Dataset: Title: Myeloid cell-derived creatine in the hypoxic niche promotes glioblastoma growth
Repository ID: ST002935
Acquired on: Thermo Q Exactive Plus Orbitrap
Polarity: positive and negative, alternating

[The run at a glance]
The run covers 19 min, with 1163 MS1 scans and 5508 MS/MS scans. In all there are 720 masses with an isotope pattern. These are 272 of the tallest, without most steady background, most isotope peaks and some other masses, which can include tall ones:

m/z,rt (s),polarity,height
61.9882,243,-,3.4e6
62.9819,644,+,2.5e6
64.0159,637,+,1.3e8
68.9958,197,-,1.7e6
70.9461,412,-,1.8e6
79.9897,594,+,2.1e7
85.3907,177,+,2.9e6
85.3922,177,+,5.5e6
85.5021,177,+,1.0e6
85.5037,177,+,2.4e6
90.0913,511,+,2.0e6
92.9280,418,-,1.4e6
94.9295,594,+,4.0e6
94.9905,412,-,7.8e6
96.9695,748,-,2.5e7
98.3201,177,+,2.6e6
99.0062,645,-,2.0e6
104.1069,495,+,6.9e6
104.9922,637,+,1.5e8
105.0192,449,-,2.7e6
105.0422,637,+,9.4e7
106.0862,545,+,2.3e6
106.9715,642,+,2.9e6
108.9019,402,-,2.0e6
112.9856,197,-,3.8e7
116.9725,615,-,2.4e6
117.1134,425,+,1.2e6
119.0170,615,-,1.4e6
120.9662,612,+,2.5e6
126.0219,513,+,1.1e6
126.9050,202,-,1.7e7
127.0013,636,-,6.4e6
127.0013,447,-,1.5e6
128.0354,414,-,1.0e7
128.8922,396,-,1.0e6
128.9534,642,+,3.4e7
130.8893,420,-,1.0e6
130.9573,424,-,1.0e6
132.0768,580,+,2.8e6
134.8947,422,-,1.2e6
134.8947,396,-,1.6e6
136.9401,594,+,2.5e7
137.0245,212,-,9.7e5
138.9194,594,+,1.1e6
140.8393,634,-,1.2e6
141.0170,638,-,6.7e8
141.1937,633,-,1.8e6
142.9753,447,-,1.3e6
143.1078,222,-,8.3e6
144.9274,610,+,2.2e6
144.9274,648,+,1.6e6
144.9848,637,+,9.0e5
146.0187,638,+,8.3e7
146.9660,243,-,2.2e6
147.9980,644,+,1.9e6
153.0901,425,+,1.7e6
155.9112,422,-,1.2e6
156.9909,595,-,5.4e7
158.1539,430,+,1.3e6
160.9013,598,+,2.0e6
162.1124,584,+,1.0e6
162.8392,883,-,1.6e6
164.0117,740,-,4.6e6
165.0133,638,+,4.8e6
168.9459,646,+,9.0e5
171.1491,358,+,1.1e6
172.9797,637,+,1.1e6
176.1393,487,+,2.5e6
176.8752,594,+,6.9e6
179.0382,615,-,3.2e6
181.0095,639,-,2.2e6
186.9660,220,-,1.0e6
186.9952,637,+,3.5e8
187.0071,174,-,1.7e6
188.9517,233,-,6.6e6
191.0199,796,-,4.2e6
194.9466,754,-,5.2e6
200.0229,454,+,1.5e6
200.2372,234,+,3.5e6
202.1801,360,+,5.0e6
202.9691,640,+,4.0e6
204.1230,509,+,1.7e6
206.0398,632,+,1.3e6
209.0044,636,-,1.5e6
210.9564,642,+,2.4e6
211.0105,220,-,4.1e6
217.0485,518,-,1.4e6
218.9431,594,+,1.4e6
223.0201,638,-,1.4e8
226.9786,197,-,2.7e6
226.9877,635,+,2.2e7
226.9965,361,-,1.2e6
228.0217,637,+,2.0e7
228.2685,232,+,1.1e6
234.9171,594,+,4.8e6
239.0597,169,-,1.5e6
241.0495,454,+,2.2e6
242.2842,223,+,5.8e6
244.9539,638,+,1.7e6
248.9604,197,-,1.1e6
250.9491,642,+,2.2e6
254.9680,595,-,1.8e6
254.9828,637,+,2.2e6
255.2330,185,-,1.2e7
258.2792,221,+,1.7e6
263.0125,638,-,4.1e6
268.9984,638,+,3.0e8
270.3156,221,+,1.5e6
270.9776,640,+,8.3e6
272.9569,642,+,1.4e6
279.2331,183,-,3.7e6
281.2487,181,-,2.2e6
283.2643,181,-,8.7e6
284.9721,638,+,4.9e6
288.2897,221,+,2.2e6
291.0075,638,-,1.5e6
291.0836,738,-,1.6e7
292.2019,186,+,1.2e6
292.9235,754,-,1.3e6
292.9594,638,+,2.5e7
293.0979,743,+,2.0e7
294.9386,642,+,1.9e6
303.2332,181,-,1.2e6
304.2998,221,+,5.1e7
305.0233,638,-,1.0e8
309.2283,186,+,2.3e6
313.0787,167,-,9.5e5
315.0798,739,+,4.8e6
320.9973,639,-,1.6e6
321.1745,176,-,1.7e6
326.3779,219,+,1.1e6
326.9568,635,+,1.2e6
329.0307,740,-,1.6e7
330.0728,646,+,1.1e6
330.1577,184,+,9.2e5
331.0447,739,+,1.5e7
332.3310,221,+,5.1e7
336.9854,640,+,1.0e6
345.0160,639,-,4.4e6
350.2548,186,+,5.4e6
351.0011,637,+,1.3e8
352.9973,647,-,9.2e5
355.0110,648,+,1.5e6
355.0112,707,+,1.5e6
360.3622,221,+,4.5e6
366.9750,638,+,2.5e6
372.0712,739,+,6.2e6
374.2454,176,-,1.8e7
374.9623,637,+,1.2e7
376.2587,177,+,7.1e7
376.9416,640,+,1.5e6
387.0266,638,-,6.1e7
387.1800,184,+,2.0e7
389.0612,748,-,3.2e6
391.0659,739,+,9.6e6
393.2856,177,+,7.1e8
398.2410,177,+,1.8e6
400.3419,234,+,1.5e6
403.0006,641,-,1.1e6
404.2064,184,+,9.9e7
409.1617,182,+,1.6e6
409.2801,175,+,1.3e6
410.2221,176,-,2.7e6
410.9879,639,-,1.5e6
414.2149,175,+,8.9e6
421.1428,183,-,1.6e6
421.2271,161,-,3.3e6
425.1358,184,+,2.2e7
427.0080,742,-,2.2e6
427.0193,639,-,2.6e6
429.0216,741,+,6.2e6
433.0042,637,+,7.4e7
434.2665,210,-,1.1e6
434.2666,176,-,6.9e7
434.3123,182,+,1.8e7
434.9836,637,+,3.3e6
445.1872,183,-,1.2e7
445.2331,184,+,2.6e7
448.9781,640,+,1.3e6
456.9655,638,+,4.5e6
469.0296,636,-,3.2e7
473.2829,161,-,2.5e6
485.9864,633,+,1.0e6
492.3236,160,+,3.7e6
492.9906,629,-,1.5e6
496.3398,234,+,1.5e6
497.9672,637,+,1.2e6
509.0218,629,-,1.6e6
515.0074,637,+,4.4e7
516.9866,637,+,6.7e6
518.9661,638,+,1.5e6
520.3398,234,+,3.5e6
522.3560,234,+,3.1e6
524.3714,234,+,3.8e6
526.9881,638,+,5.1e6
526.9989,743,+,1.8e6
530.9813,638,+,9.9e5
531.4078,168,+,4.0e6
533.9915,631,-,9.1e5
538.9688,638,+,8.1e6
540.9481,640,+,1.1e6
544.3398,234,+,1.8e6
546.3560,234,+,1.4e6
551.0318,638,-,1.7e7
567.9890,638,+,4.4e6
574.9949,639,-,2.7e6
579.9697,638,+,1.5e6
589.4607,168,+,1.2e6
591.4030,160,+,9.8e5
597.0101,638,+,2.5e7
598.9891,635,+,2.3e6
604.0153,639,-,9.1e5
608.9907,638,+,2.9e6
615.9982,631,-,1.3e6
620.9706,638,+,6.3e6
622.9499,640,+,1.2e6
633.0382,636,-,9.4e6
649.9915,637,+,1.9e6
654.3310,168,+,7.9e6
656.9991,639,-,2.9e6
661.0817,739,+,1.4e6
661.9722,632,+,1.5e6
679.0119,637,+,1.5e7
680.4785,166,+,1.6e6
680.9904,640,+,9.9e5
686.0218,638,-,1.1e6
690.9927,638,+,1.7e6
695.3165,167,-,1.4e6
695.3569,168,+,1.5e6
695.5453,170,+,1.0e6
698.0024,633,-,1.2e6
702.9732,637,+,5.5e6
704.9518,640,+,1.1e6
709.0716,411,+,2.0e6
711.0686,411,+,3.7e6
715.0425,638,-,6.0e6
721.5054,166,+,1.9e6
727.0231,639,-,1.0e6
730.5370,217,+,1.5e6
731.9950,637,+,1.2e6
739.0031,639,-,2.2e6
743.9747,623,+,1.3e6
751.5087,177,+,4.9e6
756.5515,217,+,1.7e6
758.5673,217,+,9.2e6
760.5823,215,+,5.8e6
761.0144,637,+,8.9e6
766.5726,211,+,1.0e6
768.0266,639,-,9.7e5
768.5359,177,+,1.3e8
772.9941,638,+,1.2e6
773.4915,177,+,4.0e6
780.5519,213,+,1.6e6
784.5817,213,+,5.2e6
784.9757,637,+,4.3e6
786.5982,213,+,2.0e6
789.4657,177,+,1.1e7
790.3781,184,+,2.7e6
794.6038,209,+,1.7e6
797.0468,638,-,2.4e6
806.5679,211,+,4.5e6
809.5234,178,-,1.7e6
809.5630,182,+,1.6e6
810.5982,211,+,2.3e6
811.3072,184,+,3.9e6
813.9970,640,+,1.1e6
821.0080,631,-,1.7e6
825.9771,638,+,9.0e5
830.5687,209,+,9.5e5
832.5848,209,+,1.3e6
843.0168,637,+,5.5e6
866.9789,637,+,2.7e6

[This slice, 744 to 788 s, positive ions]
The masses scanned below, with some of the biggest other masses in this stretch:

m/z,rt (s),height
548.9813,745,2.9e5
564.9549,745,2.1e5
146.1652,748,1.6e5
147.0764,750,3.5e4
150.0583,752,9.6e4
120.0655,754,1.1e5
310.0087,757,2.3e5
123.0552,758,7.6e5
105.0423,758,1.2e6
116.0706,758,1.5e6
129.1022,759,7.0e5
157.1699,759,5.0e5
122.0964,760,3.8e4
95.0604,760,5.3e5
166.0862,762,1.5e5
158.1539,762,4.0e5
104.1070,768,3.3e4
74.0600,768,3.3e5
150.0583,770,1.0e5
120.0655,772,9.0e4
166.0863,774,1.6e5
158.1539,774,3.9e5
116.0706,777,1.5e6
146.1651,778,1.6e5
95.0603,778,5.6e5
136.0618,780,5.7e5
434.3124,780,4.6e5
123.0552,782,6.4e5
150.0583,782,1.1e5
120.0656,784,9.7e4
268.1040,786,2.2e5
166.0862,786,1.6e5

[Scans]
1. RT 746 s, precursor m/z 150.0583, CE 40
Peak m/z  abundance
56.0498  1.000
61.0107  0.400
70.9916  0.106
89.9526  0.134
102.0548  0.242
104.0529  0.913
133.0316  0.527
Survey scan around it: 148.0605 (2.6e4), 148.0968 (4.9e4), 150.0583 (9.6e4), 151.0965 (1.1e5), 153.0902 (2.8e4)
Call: [M+H]+, C5H11NO2S, CSCCC(N)C(=O)O, Methionine [level 2] Isomers are not excluded.
Peaks:
- m/z 133.0316 C5H9O2S+ loss of NH3
- m/z 104.0529 C4H10NS+ loss of CH2O2
- m/z 102.0548 C4H8NO2+ loss of CH4S
- m/z 61.0107 C2H5S+ loss of C3H7NO2
- m/z 56.0498 C3H6N+ loss of C2H6O2S

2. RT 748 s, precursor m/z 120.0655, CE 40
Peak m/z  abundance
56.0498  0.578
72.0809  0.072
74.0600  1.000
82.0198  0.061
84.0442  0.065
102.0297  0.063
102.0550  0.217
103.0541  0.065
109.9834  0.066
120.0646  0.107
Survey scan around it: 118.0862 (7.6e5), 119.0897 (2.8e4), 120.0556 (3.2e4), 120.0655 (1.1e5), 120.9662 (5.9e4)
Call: C4H10NO3+; most likely C4H9NO3 as [M+H]+. No structure assigned. Confidence 0.99. Likely class: Carboxylic acids and derivatives.
Peaks:
- m/z 120.0646 C4H10NO3+ precursor
- m/z 102.0550 C4H8NO2+ loss of H2O
- m/z 84.0442 C4H6NO+ loss of 2 H2O
- m/z 74.0600 C3H8NO+ loss of CH2O2
- m/z 56.0498 C3H6N+ loss of CH2O2 + H2O
Candidates for C4H9NO3 [M+H]+, with the chance of each:
- threonine, CC(O)C(N)C(=O)O 16%
- other 84%

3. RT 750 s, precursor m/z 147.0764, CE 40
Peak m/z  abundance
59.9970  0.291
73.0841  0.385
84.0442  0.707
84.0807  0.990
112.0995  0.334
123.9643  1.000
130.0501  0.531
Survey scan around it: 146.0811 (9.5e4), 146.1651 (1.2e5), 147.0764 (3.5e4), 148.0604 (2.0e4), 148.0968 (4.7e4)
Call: The ion is C5H11N2O3+.

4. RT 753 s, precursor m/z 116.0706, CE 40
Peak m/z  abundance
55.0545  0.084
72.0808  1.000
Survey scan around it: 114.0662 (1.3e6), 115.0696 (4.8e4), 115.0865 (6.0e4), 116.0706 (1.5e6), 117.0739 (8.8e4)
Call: The ion is C5H10NO2+. Confidence 1.00.
Peaks:
- m/z 72.0808 C4H10N+ loss of CO2
- m/z 55.0545 C4H7+ loss of CH3NO2

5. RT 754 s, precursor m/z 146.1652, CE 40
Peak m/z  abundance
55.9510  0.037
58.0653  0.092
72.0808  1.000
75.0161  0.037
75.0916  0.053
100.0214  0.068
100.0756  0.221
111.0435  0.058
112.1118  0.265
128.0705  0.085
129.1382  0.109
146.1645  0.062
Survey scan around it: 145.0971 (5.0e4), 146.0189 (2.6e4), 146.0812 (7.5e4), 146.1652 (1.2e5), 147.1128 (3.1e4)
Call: [M+H]+ of spermidine (C7H19N3); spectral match. NCCCCNCCCN.
Peaks:
- m/z 146.1645 C7H20N3+ precursor
- m/z 129.1382 C7H17N2+ loss of NH3
- m/z 75.0916 C3H11N2+ loss of C4H9N
- m/z 72.0808 C4H10N+ (piece *CCCCN)
- m/z 58.0653 C3H8N+ loss of C4H12N2

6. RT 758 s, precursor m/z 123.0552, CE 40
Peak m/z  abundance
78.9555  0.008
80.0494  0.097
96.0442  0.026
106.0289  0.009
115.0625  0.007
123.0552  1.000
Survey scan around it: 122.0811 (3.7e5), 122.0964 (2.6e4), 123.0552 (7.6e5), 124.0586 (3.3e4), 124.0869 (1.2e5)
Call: Best structure, with high confidence: Nicotinamide, NC(=O)c1cccnc1 (C6H6N2O, [M+H]+). Confidence 0.91. Likely class: Pyridines and derivatives.
Peaks:
- m/z 123.0552 C6H7N2O+ precursor
- m/z 106.0289 C6H4NO+ loss of NH3
- m/z 96.0442 C5H6NO+ loss of HCN
- m/z 80.0494 C5H6N+ loss of HNCO
Candidates for C6H6N2O [M+H]+, with the chance of each:
- Nicotinamide, NC(=O)c1cccnc1 91%
- other 9%

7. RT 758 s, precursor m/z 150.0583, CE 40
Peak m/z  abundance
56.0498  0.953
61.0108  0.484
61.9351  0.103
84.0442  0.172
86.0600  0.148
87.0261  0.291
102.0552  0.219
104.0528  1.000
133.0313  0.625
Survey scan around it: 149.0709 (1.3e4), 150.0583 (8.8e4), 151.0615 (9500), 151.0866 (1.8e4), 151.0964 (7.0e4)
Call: Putatively Methionine (C5H11NO2S, [M+H]+): CSCCC(N)C(=O)O. (Carboxylic acids and derivatives).
Peaks:
- m/z 133.0313 C5H9O2S+ loss of NH3
- m/z 104.0528 C4H10NS+ loss of CH2O2
- m/z 102.0552 C4H8NO2+ loss of CH4S
- m/z 87.0261 C4H7S+ loss of CH5NO2
- m/z 84.0442 C4H6NO+
- m/z 61.0108 C2H5S+ loss of C3H7NO2
- m/z 56.0498 C3H6N+ loss of C2H6O2S

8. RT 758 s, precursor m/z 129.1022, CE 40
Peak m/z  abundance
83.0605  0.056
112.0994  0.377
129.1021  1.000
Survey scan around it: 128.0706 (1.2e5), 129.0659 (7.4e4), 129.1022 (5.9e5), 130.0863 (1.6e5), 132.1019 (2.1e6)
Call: The ion is C6H13N2O+. Confidence 0.98.
Peaks:
- m/z 129.1021 C6H13N2O+ precursor
- m/z 83.0605 C4H7N2+ loss of C2H6O
Candidates for C6H12N2O [M+H]+, with the chance of each:
- N-(3,4,5,6-tetrahydro-2H-azepin-7-yl)hydroxylamine, ONC1=NCCCCC1 37%
- other 63%

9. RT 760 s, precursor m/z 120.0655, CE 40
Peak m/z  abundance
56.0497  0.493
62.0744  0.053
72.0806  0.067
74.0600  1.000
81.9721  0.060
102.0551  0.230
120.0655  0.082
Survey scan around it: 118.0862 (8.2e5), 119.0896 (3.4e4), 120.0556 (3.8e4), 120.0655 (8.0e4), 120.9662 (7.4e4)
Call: C4H10NO3+; most likely C4H9NO3 as [M+H]+. No structure assigned. Confidence 1.00. Likely class: Carboxylic acids and derivatives.
Peaks:
- m/z 120.0655 C4H10NO3+ precursor
- m/z 102.0551 C4H8NO2+ loss of H2O
- m/z 74.0600 C3H8NO+ loss of CH2O2
- m/z 56.0497 C3H6N+ loss of CH2O2 + H2O
Candidates for C4H9NO3 [M+H]+, with the chance of each:
- threonine, CC(O)C(N)C(=O)O 16%
- other 84%

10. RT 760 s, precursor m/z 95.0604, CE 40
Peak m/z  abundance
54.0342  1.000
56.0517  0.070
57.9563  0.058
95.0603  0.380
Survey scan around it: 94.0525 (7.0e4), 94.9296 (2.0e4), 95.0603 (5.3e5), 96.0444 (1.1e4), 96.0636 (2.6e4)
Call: The ion is C5H7N2+. Confidence 0.99.
Peaks:
- m/z 95.0603 C5H7N2+ precursor
- m/z 54.0342 C3H4N+ loss of C2H3N

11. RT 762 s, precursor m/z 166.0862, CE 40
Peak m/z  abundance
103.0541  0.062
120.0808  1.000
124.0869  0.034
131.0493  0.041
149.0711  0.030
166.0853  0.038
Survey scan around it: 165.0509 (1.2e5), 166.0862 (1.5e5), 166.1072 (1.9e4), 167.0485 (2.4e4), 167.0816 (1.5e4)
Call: Best structure, with high confidence: Phenylalanine, NC(Cc1ccccc1)C(=O)O (C9H11NO2, [M+H]+). Confidence 0.94. Likely class: Carboxylic acids and derivatives.
Peaks:
- m/z 166.0853 C9H12NO2+ precursor
- m/z 131.0493 C9H7O+ loss of H2O + NH3
- m/z 120.0808 C8H10N+ phenylalanine immonium
- m/z 103.0541 C8H7+ loss of CH5NO2
Candidates for C9H11NO2 [M+H]+, with the chance of each:
- Phenylalanine, NC(Cc1ccccc1)C(=O)O 94%
- other 6%

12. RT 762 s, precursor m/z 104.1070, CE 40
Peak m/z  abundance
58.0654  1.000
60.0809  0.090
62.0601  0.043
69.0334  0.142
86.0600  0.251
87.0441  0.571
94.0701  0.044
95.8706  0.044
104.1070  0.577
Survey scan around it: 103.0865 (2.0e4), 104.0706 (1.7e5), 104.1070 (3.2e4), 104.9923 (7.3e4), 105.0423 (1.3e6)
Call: Likely Choline, C[N+](C)(C)CCO or a close isomer (C5H14NO, [M]+). Confidence 0.80. The spectrum may be mixed.
Peaks:
- m/z 104.1070 C5H14NO+ precursor
- m/z 62.0601 C2H8NO+ loss of C3H6
- m/z 60.0809 C3H10N+ loss of C2H4O
- m/z 58.0654 C3H8N+ loss of C2H6O
Candidates for C5H14NO [M]+, with the chance of each:
- Choline, C[N+](C)(C)CCO 47%
- other 53%

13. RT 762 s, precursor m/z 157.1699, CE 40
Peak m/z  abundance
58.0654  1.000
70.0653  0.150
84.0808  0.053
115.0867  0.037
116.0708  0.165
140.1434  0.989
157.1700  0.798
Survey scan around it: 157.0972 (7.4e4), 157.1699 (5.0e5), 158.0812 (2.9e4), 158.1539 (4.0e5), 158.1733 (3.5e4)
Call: [M+H]+ of C9H20N2; best candidate, uncertain: 4-Amino-2,2,6,6-tetramethylpyridine, CC1(C)CC(N)CC(C)(C)N1. Confidence 0.52.
Peaks:
- m/z 157.1700 C9H21N2+ precursor
- m/z 140.1434 C9H18N+ loss of NH3
- m/z 84.0808 C5H10N+ loss of C4H11N
- m/z 70.0653 C4H8N+ loss of C5H13N
- m/z 58.0654 C3H8N+ loss of C6H13N
Candidates for C9H20N2 [M+H]+, with the chance of each:
- 4-Amino-2,2,6,6-tetramethylpyridine, CC1(C)CC(N)CC(C)(C)N1 52%
- other 48%

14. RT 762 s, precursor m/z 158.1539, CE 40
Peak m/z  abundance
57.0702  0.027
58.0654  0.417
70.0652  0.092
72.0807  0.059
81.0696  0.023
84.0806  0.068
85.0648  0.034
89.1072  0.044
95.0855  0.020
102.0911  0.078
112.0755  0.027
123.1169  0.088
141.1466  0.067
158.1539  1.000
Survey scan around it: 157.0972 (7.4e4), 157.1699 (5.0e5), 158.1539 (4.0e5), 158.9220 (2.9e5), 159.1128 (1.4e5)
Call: C9H20NO+; most likely C9H19NO as [M+H]+. No structure assigned. Confidence 0.73.
Peaks:
- m/z 158.1539 C9H20NO+ precursor
- m/z 123.1169 C9H15+ loss of H2O + NH3
- m/z 102.0911 C5H12NO+ loss of C4H8
- m/z 95.0855 C7H11+
- m/z 85.0648 C5H9O+ loss of C4H11N
- m/z 84.0806 C5H10N+ loss of C4H10O
- m/z 81.0696 C6H9+
- m/z 72.0807 C4H10N+ loss of C5H10O
- m/z 70.0652 C4H8N+ loss of C5H12O
- m/z 58.0654 C3H8N+ loss of C6H12O
- m/z 57.0702 C4H9+ loss of C5H11NO
Candidates for C9H19NO [M+H]+, with the chance of each:
- 2,2,6,6-Tetramethyl-4-piperidinol, CC1(C)CC(O)CC(C)(C)N1 44%
- other 56%

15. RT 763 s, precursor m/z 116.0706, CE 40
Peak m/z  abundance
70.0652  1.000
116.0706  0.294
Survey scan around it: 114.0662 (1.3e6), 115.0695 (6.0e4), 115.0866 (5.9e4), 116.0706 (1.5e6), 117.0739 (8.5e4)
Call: Best structure, with high confidence: Proline, O=C(O)C1CCCN1 (C5H9NO2, [M+H]+). Confidence 0.90. Likely class: Carboxylic acids and derivatives. A better scan would help confirm this.
Peaks:
- m/z 116.0706 C5H10NO2+ precursor
- m/z 70.0652 C4H8N+ pyrrolinium (proline/pyrrolidine immonium)
Candidates for C5H9NO2 [M+H]+, with the chance of each:
- Proline, O=C(O)C1CCCN1 90%
- other 10%

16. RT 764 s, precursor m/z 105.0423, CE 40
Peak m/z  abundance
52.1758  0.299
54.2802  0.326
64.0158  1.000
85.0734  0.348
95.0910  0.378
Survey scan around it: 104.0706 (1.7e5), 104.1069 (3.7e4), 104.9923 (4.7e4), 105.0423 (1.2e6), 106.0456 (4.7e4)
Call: Ion formula probably C4H6N2Na+. Some main peaks are unassigned, so the spectrum may be mixed.

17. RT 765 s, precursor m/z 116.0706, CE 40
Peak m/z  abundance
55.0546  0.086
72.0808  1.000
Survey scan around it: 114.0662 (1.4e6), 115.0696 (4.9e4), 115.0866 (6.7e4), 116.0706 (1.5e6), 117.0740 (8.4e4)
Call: The ion is C5H10NO2+. Confidence 1.00.
Peaks:
- m/z 72.0808 C4H10N+ loss of CO2
- m/z 55.0546 C4H7+ loss of CH3NO2

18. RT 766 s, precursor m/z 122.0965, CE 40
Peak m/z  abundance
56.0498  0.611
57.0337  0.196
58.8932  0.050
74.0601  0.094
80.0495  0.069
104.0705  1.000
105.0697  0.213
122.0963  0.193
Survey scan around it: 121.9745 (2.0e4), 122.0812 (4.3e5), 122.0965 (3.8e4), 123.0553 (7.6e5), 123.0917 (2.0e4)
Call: The ion is C8H12N+. The spectrum may be mixed.

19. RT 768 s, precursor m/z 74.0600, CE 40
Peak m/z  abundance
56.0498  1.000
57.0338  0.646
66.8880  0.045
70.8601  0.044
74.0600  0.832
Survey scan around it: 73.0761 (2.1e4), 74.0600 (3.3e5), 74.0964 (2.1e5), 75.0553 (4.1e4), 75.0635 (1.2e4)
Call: The ion is C3H8NO+. Confidence 1.00.
Peaks:
- m/z 74.0600 C3H8NO+ precursor
- m/z 57.0338 C3H5O+ loss of NH3
- m/z 56.0498 C3H6N+ loss of H2O
Candidates for C3H7NO [M+H]+, with the chance of each:
- 2-aminoprop-2-en-1-ol, C=C(N)CO 8%
- N-Methylacetamide, CNC(C)=O 6%
- Propanamide, CCC(N)=O 5%
- Aminoacetone, CC(=O)CN 5%
- other 76%

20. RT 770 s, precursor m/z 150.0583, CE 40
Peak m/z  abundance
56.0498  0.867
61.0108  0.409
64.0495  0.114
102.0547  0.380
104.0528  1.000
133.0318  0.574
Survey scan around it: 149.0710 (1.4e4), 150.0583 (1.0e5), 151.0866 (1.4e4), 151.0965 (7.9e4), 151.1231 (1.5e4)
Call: C5H11NO2S, seen as [M+H]+. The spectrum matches Methionine, CSCCC(N)C(=O)O (MSI level 2).
Peaks:
- m/z 133.0318 C5H9O2S+ loss of NH3
- m/z 104.0528 C4H10NS+ loss of CH2O2
- m/z 102.0547 C4H8NO2+ loss of CH4S
- m/z 61.0108 C2H5S+ loss of C3H7NO2
- m/z 56.0498 C3H6N+ loss of C2H6O2S

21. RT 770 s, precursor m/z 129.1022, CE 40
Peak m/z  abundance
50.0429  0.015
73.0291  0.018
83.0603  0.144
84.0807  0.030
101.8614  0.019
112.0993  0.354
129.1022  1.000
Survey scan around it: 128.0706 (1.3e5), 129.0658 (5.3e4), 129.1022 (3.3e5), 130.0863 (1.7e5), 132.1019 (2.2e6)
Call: The ion is C6H13N2O+. Confidence 1.00.
Peaks:
- m/z 129.1022 C6H13N2O+ precursor
- m/z 84.0807 C5H10N+ loss of CH3NO
- m/z 83.0603 C4H7N2+ loss of C2H6O
Candidates for C6H12N2O [M+H]+, with the chance of each:
- CCC1=NCCCN1O 7%
- 1-ethyl-3-hydroxy-2-methyl-2H-imidazole, CCN1C=CN(O)C1C 6%
- 1-oxido-4-aza-1-azoniabicyclo[2.2.2]octane, [O-][N+]12CCN(CC1)CC2 5%
- CCN1CCCC1=NO (in silico) 5%
- other 77%

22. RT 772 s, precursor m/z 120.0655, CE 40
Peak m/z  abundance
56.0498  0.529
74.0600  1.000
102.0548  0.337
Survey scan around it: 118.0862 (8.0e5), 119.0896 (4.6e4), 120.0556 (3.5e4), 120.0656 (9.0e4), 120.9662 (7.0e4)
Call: C4H10NO3+; most likely C4H9NO3 as [M+H]+. No structure assigned. Confidence 1.00. Likely class: Carboxylic acids and derivatives.
Peaks:
- m/z 102.0548 C4H8NO2+ loss of H2O
- m/z 74.0600 C3H8NO+ loss of CH2O2
- m/z 56.0498 C3H6N+ loss of CH2O2 + H2O
Candidates for C4H9NO3 [M+H]+, with the chance of each:
- threonine, CC(O)C(N)C(=O)O 16%
- other 84%

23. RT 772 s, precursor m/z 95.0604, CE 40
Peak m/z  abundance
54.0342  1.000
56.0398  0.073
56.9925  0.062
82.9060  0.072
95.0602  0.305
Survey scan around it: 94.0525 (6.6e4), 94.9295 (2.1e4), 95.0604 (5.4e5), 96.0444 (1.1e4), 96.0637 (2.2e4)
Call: The ion is C5H7N2+. Confidence 0.98.
Peaks:
- m/z 95.0602 C5H7N2+ precursor
- m/z 54.0342 C3H4N+ loss of C2H3N

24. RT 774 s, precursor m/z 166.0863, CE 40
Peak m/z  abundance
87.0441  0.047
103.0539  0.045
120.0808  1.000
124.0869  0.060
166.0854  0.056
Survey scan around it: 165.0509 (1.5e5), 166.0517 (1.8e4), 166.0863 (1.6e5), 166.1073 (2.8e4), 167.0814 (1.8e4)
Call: Best structure, with high confidence: Phenylalanine, NC(Cc1ccccc1)C(=O)O (C9H11NO2, [M+H]+). Confidence 0.93. Likely class: Carboxylic acids and derivatives.
Peaks:
- m/z 166.0854 C9H12NO2+ precursor
- m/z 120.0808 C8H10N+ phenylalanine immonium
- m/z 103.0539 C8H7+ loss of CH5NO2
- m/z 87.0441 C4H7O2+ loss of C5H5N
Candidates for C9H11NO2 [M+H]+, with the chance of each:
- Phenylalanine, NC(Cc1ccccc1)C(=O)O 93%
- other 7%

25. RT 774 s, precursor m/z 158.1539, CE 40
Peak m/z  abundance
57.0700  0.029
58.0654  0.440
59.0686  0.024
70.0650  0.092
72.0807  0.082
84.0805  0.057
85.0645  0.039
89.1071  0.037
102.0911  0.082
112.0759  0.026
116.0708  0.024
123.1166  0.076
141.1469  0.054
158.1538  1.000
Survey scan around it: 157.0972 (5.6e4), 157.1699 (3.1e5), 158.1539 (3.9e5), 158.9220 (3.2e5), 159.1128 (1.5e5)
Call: C9H20NO+; most likely C9H19NO as [M+H]+. No structure assigned. Confidence 0.73.
Peaks:
- m/z 158.1538 C9H20NO+ precursor
- m/z 123.1166 C9H15+ loss of H2O + NH3
- m/z 102.0911 C5H12NO+ loss of C4H8
- m/z 85.0645 C5H9O+ loss of C4H11N
- m/z 84.0805 C5H10N+ loss of C4H10O
- m/z 72.0807 C4H10N+ loss of C5H10O
- m/z 70.0650 C4H8N+ loss of C5H12O
- m/z 58.0654 C3H8N+ loss of C6H12O
- m/z 57.0700 C4H9+ loss of C5H11NO
Candidates for C9H19NO [M+H]+, with the chance of each:
- 2,2,6,6-Tetramethyl-4-piperidinol, CC1(C)CC(O)CC(C)(C)N1 44%
- other 56%

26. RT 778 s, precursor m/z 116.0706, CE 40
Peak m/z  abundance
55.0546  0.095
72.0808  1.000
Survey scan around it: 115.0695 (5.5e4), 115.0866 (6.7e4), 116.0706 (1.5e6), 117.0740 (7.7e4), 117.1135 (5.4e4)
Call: The ion is C5H10NO2+. Confidence 1.00.
Peaks:
- m/z 72.0808 C4H10N+ loss of CO2
- m/z 55.0546 C4H7+ loss of CH3NO2

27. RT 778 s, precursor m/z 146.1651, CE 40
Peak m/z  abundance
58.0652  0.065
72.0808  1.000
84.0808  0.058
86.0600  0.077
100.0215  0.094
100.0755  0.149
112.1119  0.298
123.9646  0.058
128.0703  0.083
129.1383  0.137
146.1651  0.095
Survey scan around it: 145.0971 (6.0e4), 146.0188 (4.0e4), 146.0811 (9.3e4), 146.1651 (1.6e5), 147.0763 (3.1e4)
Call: spermidine, C7H19N3, [M+H]+, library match (level 2). SMILES NCCCCNCCCN Isomers are not excluded.
Peaks:
- m/z 146.1651 C7H20N3+ precursor
- m/z 129.1383 C7H17N2+ loss of NH3
- m/z 72.0808 C4H10N+ (piece *CCCCN)
- m/z 58.0652 C3H8N+ loss of C4H12N2

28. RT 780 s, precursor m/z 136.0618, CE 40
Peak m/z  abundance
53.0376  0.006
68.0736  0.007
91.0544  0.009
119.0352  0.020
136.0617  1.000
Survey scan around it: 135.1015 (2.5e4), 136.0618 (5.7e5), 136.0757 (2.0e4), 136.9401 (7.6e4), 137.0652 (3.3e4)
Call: The ion is C5H6N5+. Confidence 1.00.
Peaks:
- m/z 136.0617 C5H6N5+ precursor
- m/z 119.0352 C5H3N4+ loss of NH3

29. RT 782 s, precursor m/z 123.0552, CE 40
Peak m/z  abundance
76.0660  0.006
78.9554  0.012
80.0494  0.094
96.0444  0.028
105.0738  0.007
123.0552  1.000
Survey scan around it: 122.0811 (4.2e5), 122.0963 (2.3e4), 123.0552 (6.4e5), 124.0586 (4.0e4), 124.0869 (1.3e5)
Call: C6H7N2O+; most likely C6H6N2O as [M+H]+. No structure assigned. Confidence 0.93.
Peaks:
- m/z 123.0552 C6H7N2O+ precursor
- m/z 96.0444 C5H6NO+ loss of HCN
- m/z 80.0494 C5H6N+ loss of HNCO
Candidates for C6H6N2O [M+H]+, with the chance of each:
- Nicotinamide, NC(=O)c1cccnc1 48%
- Isonicotinamide, NC(=O)c1ccncc1 35%
- other 17%

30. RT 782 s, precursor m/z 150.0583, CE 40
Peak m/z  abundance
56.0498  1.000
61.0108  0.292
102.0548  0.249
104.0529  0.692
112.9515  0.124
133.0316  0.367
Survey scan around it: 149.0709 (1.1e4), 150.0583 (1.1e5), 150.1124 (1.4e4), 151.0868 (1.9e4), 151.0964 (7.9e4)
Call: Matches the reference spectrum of Methionine. Formula C5H11NO2S, ion [M+H]+, structure CSCCC(N)C(=O)O. No standard was run, so an isomer is possible. Compound class: Organic acids and derivatives / Carboxylic acids and derivatives.
Peaks:
- m/z 133.0316 C5H9O2S+ loss of NH3
- m/z 104.0529 C4H10NS+ loss of CH2O2
- m/z 102.0548 C4H8NO2+ loss of CH4S
- m/z 61.0108 C2H5S+ loss of C3H7NO2
- m/z 56.0498 C3H6N+ loss of C2H6O2S

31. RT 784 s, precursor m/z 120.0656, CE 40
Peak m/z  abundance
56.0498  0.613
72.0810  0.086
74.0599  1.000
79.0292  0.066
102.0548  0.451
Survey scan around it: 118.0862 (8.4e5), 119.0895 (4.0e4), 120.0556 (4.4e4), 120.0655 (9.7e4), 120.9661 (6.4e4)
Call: C4H10NO3+; most likely C4H9NO3 as [M+H]+. No structure assigned. Confidence 1.00. Likely class: Carboxylic acids and derivatives.
Peaks:
- m/z 102.0548 C4H8NO2+ loss of H2O
- m/z 74.0599 C3H8NO+ loss of CH2O2
- m/z 56.0498 C3H6N+ loss of CH2O2 + H2O
Candidates for C4H9NO3 [M+H]+, with the chance of each:
- threonine, CC(O)C(N)C(=O)O 16%
- other 84%

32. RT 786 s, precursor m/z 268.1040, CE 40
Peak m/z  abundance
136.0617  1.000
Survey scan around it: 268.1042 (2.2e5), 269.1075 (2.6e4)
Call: The ion is C10H14N5O4+. Confidence 0.99.
Peaks:
- m/z 136.0617 C5H6N5+ loss of C5H8O4
Candidates for C10H13N5O4 [M+H]+, with the chance of each:
- 2-(hydroxymethyl)-5-(2-imino-1H-purin-9-yl)oxolane-3,4-diol, N=c1nc2c(c[nH]1)ncn2C1OC(CO)C(O)C1O 14%
- Adenosine, Nc1ncnc2c1ncn2C1OC(CO)C(O)C1O 8%
- 2-(6-aminopurin-9-yl)oxane-3,4,5-triol, Nc1ncnc2c1ncn2C1OCC(O)C(O)C1O 5%
- other 73%

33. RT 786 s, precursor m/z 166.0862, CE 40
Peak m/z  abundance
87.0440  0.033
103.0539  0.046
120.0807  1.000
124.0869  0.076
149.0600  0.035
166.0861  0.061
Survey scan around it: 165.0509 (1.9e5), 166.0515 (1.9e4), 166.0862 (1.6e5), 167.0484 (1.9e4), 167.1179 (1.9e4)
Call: Best structure, with high confidence: Phenylalanine, NC(Cc1ccccc1)C(=O)O (C9H11NO2, [M+H]+). Confidence 0.93. Likely class: Carboxylic acids and derivatives.
Peaks:
- m/z 166.0861 C9H12NO2+ precursor
- m/z 120.0807 C8H10N+ phenylalanine immonium
- m/z 103.0539 C8H7+ loss of CH5NO2
Candidates for C9H11NO2 [M+H]+, with the chance of each:
- Phenylalanine, NC(Cc1ccccc1)C(=O)O 93%
- other 7%

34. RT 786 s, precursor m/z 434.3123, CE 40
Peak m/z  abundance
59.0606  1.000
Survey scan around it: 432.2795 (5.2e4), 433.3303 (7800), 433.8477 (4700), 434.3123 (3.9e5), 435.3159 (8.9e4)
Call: The ion is C23H40N5O3+. This ion alone may not settle the call. Confidence 0.93.
Peaks:
- m/z 59.0606 C2H7N2+

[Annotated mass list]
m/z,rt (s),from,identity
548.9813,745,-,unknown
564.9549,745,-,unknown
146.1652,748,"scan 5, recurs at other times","putatively spermidine, C7H19N3 [M+H]+ (perhaps background, or a peak's tail)"
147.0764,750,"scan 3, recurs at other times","probably C5H11N2O3+ (perhaps background, or a peak's tail)"
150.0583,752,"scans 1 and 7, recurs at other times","putatively Methionine, C5H11NO2S [M+H]+ (perhaps background, or a peak's tail)"
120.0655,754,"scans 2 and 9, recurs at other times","probably C4H9NO3 [M+H]+ (perhaps background, or a peak's tail)"
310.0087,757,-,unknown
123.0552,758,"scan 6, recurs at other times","Nicotinamide, C6H6N2O [M+H]+ (perhaps background, or a peak's tail)"
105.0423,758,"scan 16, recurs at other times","tentatively C4H6N2Na+ (the spectrum may be mixed) (perhaps background, or a peak's tail)"
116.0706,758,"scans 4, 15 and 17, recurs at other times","likely Proline, C5H9NO2 [M+H]+ (perhaps background, or a peak's tail)"
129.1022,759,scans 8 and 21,C6H13N2O+
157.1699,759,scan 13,"tentatively 4-Amino-2,2,6,6-tetramethylpyridine, C9H20N2 [M+H]+, usually a lab contaminant"
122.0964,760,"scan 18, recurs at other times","probably C8H12N+ (the spectrum may be mixed) (perhaps background, or a peak's tail)"
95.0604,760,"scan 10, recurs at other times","C5H7N2+ (perhaps background, or a peak's tail)"
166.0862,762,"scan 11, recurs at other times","Phenylalanine, C9H11NO2 [M+H]+ (perhaps background, or a peak's tail)"
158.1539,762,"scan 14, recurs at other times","probably C9H19NO [M+H]+ (perhaps background, or a peak's tail)"
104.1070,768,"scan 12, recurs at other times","likely Choline or an isomer, C5H14NO [M]+ (the spectrum may be mixed) (perhaps background, or a peak's tail)"
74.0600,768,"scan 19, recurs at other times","C3H8NO+ (perhaps background, or a peak's tail)"
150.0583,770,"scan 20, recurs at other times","putatively Methionine, C5H11NO2S [M+H]+ (perhaps background, or a peak's tail)"
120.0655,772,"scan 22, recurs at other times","probably C4H9NO3 [M+H]+ (perhaps background, or a peak's tail)"
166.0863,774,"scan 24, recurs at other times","Phenylalanine, C9H11NO2 [M+H]+ (perhaps background, or a peak's tail)"
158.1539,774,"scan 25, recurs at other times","probably C9H19NO [M+H]+ (perhaps background, or a peak's tail)"
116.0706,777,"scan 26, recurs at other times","C5H10NO2+ (perhaps background, or a peak's tail)"
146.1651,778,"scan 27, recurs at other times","putatively spermidine, C7H19N3 [M+H]+ (perhaps background, or a peak's tail)"
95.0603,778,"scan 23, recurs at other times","C5H7N2+ (perhaps background, or a peak's tail)"
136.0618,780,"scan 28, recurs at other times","C5H6N5+ (perhaps background, or a peak's tail)"
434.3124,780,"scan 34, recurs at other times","probably C23H40N5O3+ (perhaps background, or a peak's tail)"
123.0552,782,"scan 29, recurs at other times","probably C6H6N2O [M+H]+ (perhaps background, or a peak's tail)"
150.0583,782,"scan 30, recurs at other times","putatively Methionine, C5H11NO2S [M+H]+ (perhaps background, or a peak's tail)"
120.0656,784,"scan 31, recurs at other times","probably C4H9NO3 [M+H]+ (perhaps background, or a peak's tail)"
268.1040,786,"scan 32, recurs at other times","C10H14N5O4+ (perhaps background, or a peak's tail)"
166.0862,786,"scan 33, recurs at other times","Phenylalanine, C9H11NO2 [M+H]+ (perhaps background, or a peak's tail)"